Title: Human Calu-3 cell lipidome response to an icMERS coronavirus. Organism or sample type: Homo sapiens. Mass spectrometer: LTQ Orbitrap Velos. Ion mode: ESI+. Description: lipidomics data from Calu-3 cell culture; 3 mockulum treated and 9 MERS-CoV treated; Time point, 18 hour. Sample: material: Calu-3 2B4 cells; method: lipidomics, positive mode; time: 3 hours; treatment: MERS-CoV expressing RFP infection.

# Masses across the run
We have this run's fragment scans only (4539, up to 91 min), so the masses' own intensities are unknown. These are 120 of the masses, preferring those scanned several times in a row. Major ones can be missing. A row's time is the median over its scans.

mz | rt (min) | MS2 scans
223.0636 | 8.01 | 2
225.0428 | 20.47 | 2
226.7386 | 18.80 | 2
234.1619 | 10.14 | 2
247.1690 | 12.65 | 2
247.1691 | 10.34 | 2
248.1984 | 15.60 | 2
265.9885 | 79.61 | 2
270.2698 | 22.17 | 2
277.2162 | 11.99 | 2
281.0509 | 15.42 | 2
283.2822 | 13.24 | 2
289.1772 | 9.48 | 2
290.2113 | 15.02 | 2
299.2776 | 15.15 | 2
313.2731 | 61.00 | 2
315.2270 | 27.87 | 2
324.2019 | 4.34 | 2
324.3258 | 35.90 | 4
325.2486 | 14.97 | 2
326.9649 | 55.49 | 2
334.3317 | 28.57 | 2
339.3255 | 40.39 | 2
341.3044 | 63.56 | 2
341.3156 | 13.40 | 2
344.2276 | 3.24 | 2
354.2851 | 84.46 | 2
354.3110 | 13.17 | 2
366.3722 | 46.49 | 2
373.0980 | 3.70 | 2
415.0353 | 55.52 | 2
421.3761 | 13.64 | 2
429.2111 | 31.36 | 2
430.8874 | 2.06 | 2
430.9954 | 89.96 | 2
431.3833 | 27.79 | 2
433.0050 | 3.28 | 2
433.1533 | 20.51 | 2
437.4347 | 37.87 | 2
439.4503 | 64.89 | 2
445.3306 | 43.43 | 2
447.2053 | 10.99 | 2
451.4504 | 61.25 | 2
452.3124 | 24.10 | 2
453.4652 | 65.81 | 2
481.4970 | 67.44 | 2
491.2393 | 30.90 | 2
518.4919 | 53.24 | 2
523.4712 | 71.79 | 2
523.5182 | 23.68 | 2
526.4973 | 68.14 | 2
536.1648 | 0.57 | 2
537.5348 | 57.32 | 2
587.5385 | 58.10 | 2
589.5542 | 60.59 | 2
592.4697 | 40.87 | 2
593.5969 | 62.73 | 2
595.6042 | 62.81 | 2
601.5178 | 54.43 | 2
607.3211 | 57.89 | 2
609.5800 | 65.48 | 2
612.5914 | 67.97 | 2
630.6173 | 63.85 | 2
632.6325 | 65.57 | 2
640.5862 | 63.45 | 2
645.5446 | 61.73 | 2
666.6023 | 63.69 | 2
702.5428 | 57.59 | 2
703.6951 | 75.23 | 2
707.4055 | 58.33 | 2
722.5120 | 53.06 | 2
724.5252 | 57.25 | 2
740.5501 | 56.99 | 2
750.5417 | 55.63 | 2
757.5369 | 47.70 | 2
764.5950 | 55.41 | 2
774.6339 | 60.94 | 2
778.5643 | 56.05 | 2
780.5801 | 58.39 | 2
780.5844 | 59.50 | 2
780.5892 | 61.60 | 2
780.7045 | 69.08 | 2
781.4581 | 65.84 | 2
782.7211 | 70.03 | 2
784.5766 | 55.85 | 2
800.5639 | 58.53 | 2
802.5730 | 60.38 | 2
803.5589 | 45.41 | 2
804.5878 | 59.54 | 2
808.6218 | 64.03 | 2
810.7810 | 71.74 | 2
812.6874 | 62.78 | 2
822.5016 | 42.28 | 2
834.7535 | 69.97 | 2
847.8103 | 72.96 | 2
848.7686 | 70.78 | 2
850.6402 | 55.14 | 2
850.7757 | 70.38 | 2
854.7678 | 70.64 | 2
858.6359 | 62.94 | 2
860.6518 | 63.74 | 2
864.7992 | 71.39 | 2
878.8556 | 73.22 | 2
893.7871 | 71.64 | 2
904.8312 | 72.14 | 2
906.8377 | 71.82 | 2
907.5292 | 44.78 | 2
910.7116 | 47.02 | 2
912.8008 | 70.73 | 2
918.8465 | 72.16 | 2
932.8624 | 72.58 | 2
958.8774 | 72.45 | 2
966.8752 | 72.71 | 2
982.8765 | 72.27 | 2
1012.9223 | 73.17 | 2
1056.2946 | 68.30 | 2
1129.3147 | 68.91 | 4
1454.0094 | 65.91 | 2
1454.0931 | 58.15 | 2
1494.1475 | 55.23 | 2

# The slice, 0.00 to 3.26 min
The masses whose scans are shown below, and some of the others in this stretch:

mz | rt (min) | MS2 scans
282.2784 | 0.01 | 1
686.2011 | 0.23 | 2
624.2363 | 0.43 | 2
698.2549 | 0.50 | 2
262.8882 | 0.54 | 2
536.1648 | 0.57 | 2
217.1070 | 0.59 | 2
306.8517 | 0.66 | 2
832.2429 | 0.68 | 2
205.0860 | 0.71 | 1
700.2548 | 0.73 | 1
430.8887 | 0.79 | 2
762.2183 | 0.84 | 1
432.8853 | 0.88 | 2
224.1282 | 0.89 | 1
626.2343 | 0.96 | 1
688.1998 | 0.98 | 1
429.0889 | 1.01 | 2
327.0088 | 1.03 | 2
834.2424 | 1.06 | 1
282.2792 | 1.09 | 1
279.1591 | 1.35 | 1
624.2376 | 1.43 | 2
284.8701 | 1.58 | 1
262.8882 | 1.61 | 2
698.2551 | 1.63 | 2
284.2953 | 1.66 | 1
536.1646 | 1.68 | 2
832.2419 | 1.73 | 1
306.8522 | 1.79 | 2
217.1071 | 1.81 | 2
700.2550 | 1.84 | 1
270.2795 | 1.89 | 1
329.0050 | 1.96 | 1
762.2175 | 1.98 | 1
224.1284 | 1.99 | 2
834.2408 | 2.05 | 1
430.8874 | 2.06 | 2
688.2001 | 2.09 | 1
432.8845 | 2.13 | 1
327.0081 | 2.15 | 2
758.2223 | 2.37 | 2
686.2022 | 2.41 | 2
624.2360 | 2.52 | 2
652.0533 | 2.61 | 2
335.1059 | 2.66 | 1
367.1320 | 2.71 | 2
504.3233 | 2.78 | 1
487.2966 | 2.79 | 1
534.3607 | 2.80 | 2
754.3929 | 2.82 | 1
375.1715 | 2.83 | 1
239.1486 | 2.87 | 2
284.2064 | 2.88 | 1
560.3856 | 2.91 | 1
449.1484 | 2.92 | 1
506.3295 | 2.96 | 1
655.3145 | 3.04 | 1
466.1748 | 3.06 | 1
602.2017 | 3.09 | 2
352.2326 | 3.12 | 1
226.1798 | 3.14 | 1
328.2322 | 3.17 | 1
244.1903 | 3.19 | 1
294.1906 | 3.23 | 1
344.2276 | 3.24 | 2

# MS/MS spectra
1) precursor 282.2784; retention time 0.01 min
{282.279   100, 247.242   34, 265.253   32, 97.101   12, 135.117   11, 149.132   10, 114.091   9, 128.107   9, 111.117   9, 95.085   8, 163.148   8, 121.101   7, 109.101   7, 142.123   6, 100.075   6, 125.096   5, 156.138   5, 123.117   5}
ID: [M+H]+ of FA 18:1 amide, C18H35NO; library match, given at the level the spectrum supports. The chain is known only by its carbons and double bonds. Class: fatty acid amide.
Annotated peaks:
  95.085 C7H11+
  97.101 C7H13+
  100.075 C5H10NO+
  109.101 C8H13+
  111.117 C8H15+
  114.091 C6H12NO+
  121.101 C9H13+
  123.117 C9H15+
  125.096 C8H13O+
  128.107 C7H14NO+
  135.117 C10H15+
  142.123 C8H16NO+
  149.132 C11H17+
  156.138 C9H18NO+
  247.242 C18H31+ (loss of H2O + NH3)
  265.253 C18H33O+ (loss of NH3)
  282.279 C18H36NO+ (precursor)

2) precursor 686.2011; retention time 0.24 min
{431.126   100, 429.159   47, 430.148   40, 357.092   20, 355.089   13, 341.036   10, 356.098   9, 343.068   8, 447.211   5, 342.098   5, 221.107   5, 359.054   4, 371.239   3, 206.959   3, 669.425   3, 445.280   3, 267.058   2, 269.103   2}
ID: Likely siloxane background ion. A better scan would help confirm this.

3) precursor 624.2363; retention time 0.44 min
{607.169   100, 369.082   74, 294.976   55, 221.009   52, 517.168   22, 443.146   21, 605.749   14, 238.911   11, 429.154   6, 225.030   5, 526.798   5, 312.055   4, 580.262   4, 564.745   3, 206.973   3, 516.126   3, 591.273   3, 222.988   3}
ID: Likely siloxane background ion. A better scan would help confirm this.

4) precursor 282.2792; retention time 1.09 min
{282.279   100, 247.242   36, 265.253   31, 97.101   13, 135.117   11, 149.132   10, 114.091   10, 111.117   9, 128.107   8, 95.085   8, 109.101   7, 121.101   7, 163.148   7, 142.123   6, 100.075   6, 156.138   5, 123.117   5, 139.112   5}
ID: FA 18:1 amide, C18H35NO, [M+H]+ (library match). (fatty acid amide).
Annotated peaks:
  95.085 C7H11+
  97.101 C7H13+
  100.075 C5H10NO+
  109.101 C8H13+
  111.117 C8H15+
  114.091 C6H12NO+
  121.101 C9H13+
  123.117 C9H15+
  128.107 C7H14NO+
  135.117 C10H15+
  139.112 C9H15O+
  142.123 C8H16NO+
  149.132 C11H17+
  156.138 C9H18NO+
  247.242 C18H31+ (loss of H2O + NH3)
  265.253 C18H33O+ (loss of NH3)
  282.279 C18H36NO+ (precursor)

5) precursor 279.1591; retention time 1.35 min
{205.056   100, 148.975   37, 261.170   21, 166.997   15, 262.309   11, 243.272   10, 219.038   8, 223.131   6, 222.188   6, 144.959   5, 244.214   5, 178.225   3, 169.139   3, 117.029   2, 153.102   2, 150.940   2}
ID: Best ion formula, uncertain: C16H23O4+. A better scan would help confirm this. Much of the strong signal is not assigned to this ion.

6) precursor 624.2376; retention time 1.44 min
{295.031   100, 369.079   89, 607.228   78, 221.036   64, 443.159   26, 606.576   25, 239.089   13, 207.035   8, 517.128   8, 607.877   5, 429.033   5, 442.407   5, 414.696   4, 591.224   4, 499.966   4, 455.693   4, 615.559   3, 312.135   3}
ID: Likely siloxane background ion. A better scan would help confirm this.

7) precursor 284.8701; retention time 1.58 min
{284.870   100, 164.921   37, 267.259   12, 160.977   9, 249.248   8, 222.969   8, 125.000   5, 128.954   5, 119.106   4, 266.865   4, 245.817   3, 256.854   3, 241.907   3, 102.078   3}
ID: Likely inorganic or metal-containing ion.

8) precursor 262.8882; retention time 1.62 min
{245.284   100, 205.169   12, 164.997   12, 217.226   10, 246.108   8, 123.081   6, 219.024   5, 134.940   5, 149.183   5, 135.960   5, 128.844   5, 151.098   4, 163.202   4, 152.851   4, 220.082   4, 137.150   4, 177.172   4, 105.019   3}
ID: Likely inorganic or metal-containing ion. A better scan would help confirm this.

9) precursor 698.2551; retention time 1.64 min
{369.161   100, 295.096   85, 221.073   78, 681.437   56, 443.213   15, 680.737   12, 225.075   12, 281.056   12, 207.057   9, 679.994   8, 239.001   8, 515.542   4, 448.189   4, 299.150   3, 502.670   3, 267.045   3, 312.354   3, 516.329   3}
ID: Likely siloxane background ion. A better scan would help confirm this.

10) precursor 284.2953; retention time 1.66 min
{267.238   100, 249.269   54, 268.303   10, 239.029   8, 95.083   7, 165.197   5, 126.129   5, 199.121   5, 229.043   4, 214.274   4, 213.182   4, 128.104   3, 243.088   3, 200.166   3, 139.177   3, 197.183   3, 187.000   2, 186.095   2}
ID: Best ion formula, uncertain: C18H38NO+. A better scan would help confirm this.

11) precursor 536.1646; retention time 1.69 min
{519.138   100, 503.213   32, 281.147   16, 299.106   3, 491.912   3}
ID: Likely siloxane background ion. A better scan would help confirm this.

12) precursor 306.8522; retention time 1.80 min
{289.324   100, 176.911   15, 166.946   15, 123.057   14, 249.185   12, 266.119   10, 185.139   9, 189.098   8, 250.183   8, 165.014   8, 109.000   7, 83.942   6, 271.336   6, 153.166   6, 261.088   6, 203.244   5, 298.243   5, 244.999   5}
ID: Likely inorganic or metal-containing ion. A better scan would help confirm this.

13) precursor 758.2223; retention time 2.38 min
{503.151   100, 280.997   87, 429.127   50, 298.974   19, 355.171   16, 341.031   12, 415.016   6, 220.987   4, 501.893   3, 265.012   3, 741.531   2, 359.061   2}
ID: Likely siloxane background ion. A better scan would help confirm this.

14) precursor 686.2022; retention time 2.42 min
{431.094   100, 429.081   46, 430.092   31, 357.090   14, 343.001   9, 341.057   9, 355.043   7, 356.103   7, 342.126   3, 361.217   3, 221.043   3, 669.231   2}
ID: Likely siloxane background ion. A better scan would help confirm this.

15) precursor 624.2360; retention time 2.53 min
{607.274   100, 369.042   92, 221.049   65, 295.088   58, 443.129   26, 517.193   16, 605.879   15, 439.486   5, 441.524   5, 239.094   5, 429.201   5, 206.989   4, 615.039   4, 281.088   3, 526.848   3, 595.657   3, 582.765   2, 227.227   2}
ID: Likely siloxane background ion. A better scan would help confirm this.

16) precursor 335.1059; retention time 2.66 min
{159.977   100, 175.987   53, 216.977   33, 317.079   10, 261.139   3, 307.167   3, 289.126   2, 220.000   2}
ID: The ion is C16H19N2O4S+. A better scan would help confirm this.

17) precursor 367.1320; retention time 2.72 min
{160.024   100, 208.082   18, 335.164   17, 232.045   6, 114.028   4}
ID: Tentatively COC(=O)C(NC(=O)Cc1ccccc1)C1NC(C(=O)O)C(C)(C)S1 (C17H22N2O5S, [M+H]+). A better scan would help confirm this.
Ranked candidates for C17H22N2O5S [M+H]+:
  COC(=O)C(NC(=O)Cc1ccccc1)C1NC(C(=O)O)C(C)(C)S1: 0.67
  something else: 0.33
Annotated peaks:
  160.024 C5H6NO5+

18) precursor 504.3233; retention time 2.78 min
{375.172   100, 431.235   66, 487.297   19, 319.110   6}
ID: Best ion formula, uncertain: C29H47NO4P+.
Ranked candidates for C29H43O4P [M+NH4]+:
  CC(C)(C)c1cc2c(c(C(C)(C)C)c1)OP(=O)(O)Oc1c(cc(C(C)(C)C)cc1C(C)(C)C)C2: 0.47
  something else: 0.53
Annotated peaks:
  319.110 C17H20O4P+
  375.172 C21H28O4P+
  431.235 C25H36O4P+ (loss of C4H11N)
  487.297 C29H44O4P+ (loss of NH3)

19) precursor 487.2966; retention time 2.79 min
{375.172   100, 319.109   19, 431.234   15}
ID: Tentatively CC(C)(C)c1cc2c(c(C(C)(C)C)c1)OP(=O)(O)Oc1c(cc(C(C)(C)C)cc1C(C)(C)C)C2 (C29H43O4P, [M+H]+). Class: Organic phosphoric acids and derivatives.
Ranked candidates for C29H43O4P [M+H]+:
  CC(C)(C)c1cc2c(c(C(C)(C)C)c1)OP(=O)(O)Oc1c(cc(C(C)(C)C)cc1C(C)(C)C)C2: 0.54
  CC(C)(C)c1ccc2c(C(C)(C)C)c1Cc1c(C(C)(C)C)ccc(c1C(C)(C)C)OP(=O)(O)O2: 0.04
  COP1(=O)Oc2c(cc(C(C)(C)C)cc2C(C)(C)C)-c2cc(C(C)(C)C)cc(C(C)(C)C)c2O1: 0.04
  CC(C)(C)c1cc2c(c(C(C)(C)C)c1)Cc1c(cc(C(C)(C)C)cc1C(C)(C)C)OP(=O)(O)O2: 0.04
  something else: 0.34
Annotated peaks:
  319.109 C17H20O4P+
  375.172 C21H28O4P+
  431.234 C25H36O4P+ (loss of C4H8)

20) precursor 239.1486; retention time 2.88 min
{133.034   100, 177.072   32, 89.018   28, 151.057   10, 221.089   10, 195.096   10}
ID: The ion is C10H23O6+. A better scan would help confirm this. Much of the strong signal is not assigned to this ion.

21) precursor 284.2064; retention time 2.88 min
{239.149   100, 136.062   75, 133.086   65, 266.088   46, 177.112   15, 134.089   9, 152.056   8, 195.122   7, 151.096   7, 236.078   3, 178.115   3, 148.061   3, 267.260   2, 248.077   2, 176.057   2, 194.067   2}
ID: Best ion formula, uncertain: C12H30NO6+.
Annotated peaks:
  133.086 C6H13O3+
  151.096 C6H15O4+
  195.122 C8H19O5+ (loss of C4H11NO)
  239.149 C10H23O6+ (loss of C2H7N)

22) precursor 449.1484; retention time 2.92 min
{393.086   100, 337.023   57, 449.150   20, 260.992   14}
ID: Best ion formula, uncertain: C19H31O8P2+. A better scan would help confirm this.
Ranked candidates for C19H30O8P2 [M+H]+:
  CC(C)(C)c1ccc(OP2(=O)OCC3(COP(=O)(O)OC3)CO2)c(C(C)(C)C)c1: 0.32
  something else: 0.68
Annotated peaks:
  260.992 C5H11O8P2+
  337.023 C11H15O8P2+
  393.086 C15H23O8P2+ (loss of C4H8)
  449.150 C19H31O8P2+ (precursor)

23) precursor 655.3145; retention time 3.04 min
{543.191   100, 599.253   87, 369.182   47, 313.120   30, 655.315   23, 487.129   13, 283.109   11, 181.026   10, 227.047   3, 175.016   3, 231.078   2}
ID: Precursor loses C4H8 to 599.253. Tentative formulas, best first: C33H53O9P2+ 0.24. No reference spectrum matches.

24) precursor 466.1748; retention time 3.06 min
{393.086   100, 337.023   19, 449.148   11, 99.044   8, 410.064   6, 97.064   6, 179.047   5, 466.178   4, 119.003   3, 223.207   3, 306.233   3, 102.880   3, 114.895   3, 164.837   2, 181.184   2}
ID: Precursor loses NH3 to 449.148. Low-mass fragments fit 99.044 C5H7O2+. No formula scored well. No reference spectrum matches.

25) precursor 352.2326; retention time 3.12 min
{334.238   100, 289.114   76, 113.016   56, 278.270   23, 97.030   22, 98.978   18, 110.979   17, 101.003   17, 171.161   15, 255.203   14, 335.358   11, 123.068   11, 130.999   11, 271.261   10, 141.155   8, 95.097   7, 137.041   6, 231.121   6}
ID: The ion is C16H34NO7+. A better scan would help confirm this. Much of the strong signal is not assigned to this ion.

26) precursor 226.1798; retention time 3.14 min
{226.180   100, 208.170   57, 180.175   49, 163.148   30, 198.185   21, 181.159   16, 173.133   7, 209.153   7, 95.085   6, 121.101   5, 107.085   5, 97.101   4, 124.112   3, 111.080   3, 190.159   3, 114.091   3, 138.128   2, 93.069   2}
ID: The ion is C13H24NO2+.
Annotated peaks:
  95.085 C7H11+
  97.101 C7H13+
  107.085 C8H11+
  111.080 C7H11O+
  114.091 C6H12NO+
  121.101 C9H13+
  124.112 C8H14N+
  138.128 C9H16N+ (loss of C4H8O2)
  163.148 C12H19+ (loss of CH5NO2)
  173.133 C13H17+ (loss of 2 H2O + NH3)
  180.175 C12H22N+ (loss of CH2O2)
  181.159 C12H21O+ (loss of CH3NO)
  190.159 C13H20N+ (loss of 2 H2O)
  198.185 C12H24NO+ (loss of CO)
  208.170 C13H22NO+ (loss of H2O)
  209.153 C13H21O2+ (loss of NH3)
  226.180 C13H24NO2+ (precursor)

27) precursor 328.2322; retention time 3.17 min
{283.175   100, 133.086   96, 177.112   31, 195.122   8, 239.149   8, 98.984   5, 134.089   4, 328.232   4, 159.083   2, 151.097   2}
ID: Ion C14H34NO7+, likely [M+NH4]+ of C14H30O7; structure open. Class: Organooxygen compounds.
Ranked candidates for C14H30O7 [M+NH4]+:
  CCOCCOCCOCCOCCOCCOCCO: 0.47
  something else: 0.53
Annotated peaks:
  133.086 C6H13O3+
  177.112 C8H17O4+
  195.122 C8H19O5+
  239.149 C10H23O6+ (loss of C4H11NO)
  283.175 C12H27O7+ (loss of C2H7N)
  328.232 C14H34NO7+ (precursor)

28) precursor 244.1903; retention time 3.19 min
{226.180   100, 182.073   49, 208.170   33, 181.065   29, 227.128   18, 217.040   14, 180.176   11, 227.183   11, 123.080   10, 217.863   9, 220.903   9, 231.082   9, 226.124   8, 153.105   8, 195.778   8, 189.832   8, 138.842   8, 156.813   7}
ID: The ion is C13H26NO3+.
Annotated peaks:
  123.080 C8H11O+
  208.170 C13H22NO+ (loss of 2 H2O)
  226.180 C13H24NO2+ (loss of H2O)

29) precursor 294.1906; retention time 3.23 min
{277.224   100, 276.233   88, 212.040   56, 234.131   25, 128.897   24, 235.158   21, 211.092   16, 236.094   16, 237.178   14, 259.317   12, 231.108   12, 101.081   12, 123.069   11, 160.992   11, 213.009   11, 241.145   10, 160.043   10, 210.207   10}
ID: Best ion formula, uncertain: C13H28NO6+. A better scan would help confirm this. Much of the strong signal is not assigned to this ion.

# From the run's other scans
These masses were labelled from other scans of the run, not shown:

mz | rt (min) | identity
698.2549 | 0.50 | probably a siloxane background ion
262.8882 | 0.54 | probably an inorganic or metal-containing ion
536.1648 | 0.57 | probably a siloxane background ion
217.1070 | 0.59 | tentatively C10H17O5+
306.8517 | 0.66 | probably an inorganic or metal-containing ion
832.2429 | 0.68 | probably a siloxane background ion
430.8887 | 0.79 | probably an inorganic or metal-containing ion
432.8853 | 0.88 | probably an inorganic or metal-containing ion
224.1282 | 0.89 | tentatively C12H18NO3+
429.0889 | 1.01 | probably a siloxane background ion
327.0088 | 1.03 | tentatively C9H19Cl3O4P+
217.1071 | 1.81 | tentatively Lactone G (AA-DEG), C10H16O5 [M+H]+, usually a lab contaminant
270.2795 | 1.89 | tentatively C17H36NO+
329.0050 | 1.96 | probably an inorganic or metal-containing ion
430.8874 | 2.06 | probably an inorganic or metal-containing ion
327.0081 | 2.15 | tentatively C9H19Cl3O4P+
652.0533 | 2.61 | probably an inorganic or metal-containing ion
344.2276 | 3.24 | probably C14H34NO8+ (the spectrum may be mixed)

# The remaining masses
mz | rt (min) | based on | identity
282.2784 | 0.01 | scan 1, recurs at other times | putatively FA 18:1 amide, C18H35NO [M+H]+, usually a lab contaminant (perhaps background, or a peak's tail)
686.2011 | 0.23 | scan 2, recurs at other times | probably a siloxane background ion (perhaps background, or a peak's tail)
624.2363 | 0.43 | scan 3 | probably a siloxane background ion
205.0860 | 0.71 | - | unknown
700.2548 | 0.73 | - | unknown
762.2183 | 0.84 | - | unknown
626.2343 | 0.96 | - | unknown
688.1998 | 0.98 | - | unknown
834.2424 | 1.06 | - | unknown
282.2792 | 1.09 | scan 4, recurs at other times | putatively FA 18:1 amide, C18H35NO [M+H]+, usually a lab contaminant (perhaps background, or a peak's tail)
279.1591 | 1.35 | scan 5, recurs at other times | tentatively C16H23O4+ (the spectrum may be mixed) (perhaps background, or a peak's tail)
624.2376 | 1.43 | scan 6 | probably a siloxane background ion
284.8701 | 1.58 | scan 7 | probably an inorganic or metal-containing ion
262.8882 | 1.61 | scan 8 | probably an inorganic or metal-containing ion
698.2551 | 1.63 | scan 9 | probably a siloxane background ion
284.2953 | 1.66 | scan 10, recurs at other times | tentatively C18H38NO+ (perhaps background, or a peak's tail)
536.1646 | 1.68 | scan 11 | probably a siloxane background ion
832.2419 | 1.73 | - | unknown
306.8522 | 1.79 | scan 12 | probably an inorganic or metal-containing ion
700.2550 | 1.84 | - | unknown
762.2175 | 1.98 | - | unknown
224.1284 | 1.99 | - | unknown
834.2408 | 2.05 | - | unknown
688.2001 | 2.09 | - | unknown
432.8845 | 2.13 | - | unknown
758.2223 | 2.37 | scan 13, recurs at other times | probably a siloxane background ion (perhaps background, or a peak's tail)
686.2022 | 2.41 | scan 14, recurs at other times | probably a siloxane background ion (perhaps background, or a peak's tail)
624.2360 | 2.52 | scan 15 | probably a siloxane background ion
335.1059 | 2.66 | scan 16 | probably C16H19N2O4S+
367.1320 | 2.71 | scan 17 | tentatively COC(=O)C(NC(=O)Cc1ccccc1)C1NC(C(=O)O)C(C)(C)S1, C17H22N2O5S [M+H]+
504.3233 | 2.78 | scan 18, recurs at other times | tentatively C29H47NO4P+ (perhaps background, or a peak's tail)
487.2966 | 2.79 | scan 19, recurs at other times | tentatively CC(C)(C)c1cc2c(c(C(C)(C)C)c1)OP(=O)(O)Oc1c(cc(C(C)(C)C)cc1C(C)(C)C)C2, C29H43O4P [M+H]+, usually a lab contaminant (perhaps background, or a peak's tail)
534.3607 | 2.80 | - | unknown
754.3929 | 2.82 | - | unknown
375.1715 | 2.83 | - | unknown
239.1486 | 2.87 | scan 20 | probably C10H23O6+ (the spectrum may be mixed)
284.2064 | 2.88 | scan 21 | tentatively C12H30NO6+
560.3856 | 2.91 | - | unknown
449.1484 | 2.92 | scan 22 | tentatively C19H31O8P2+
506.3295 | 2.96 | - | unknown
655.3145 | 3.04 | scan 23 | unknown
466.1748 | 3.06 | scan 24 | unknown
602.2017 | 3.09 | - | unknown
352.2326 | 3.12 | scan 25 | probably C16H34NO7+ (the spectrum may be mixed)
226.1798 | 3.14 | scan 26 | C13H24NO2+
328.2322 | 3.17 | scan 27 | probably C14H30O7 [M+NH4]+
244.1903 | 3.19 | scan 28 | C13H26NO3+
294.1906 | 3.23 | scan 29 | tentatively C13H28NO6+ (the spectrum may be mixed)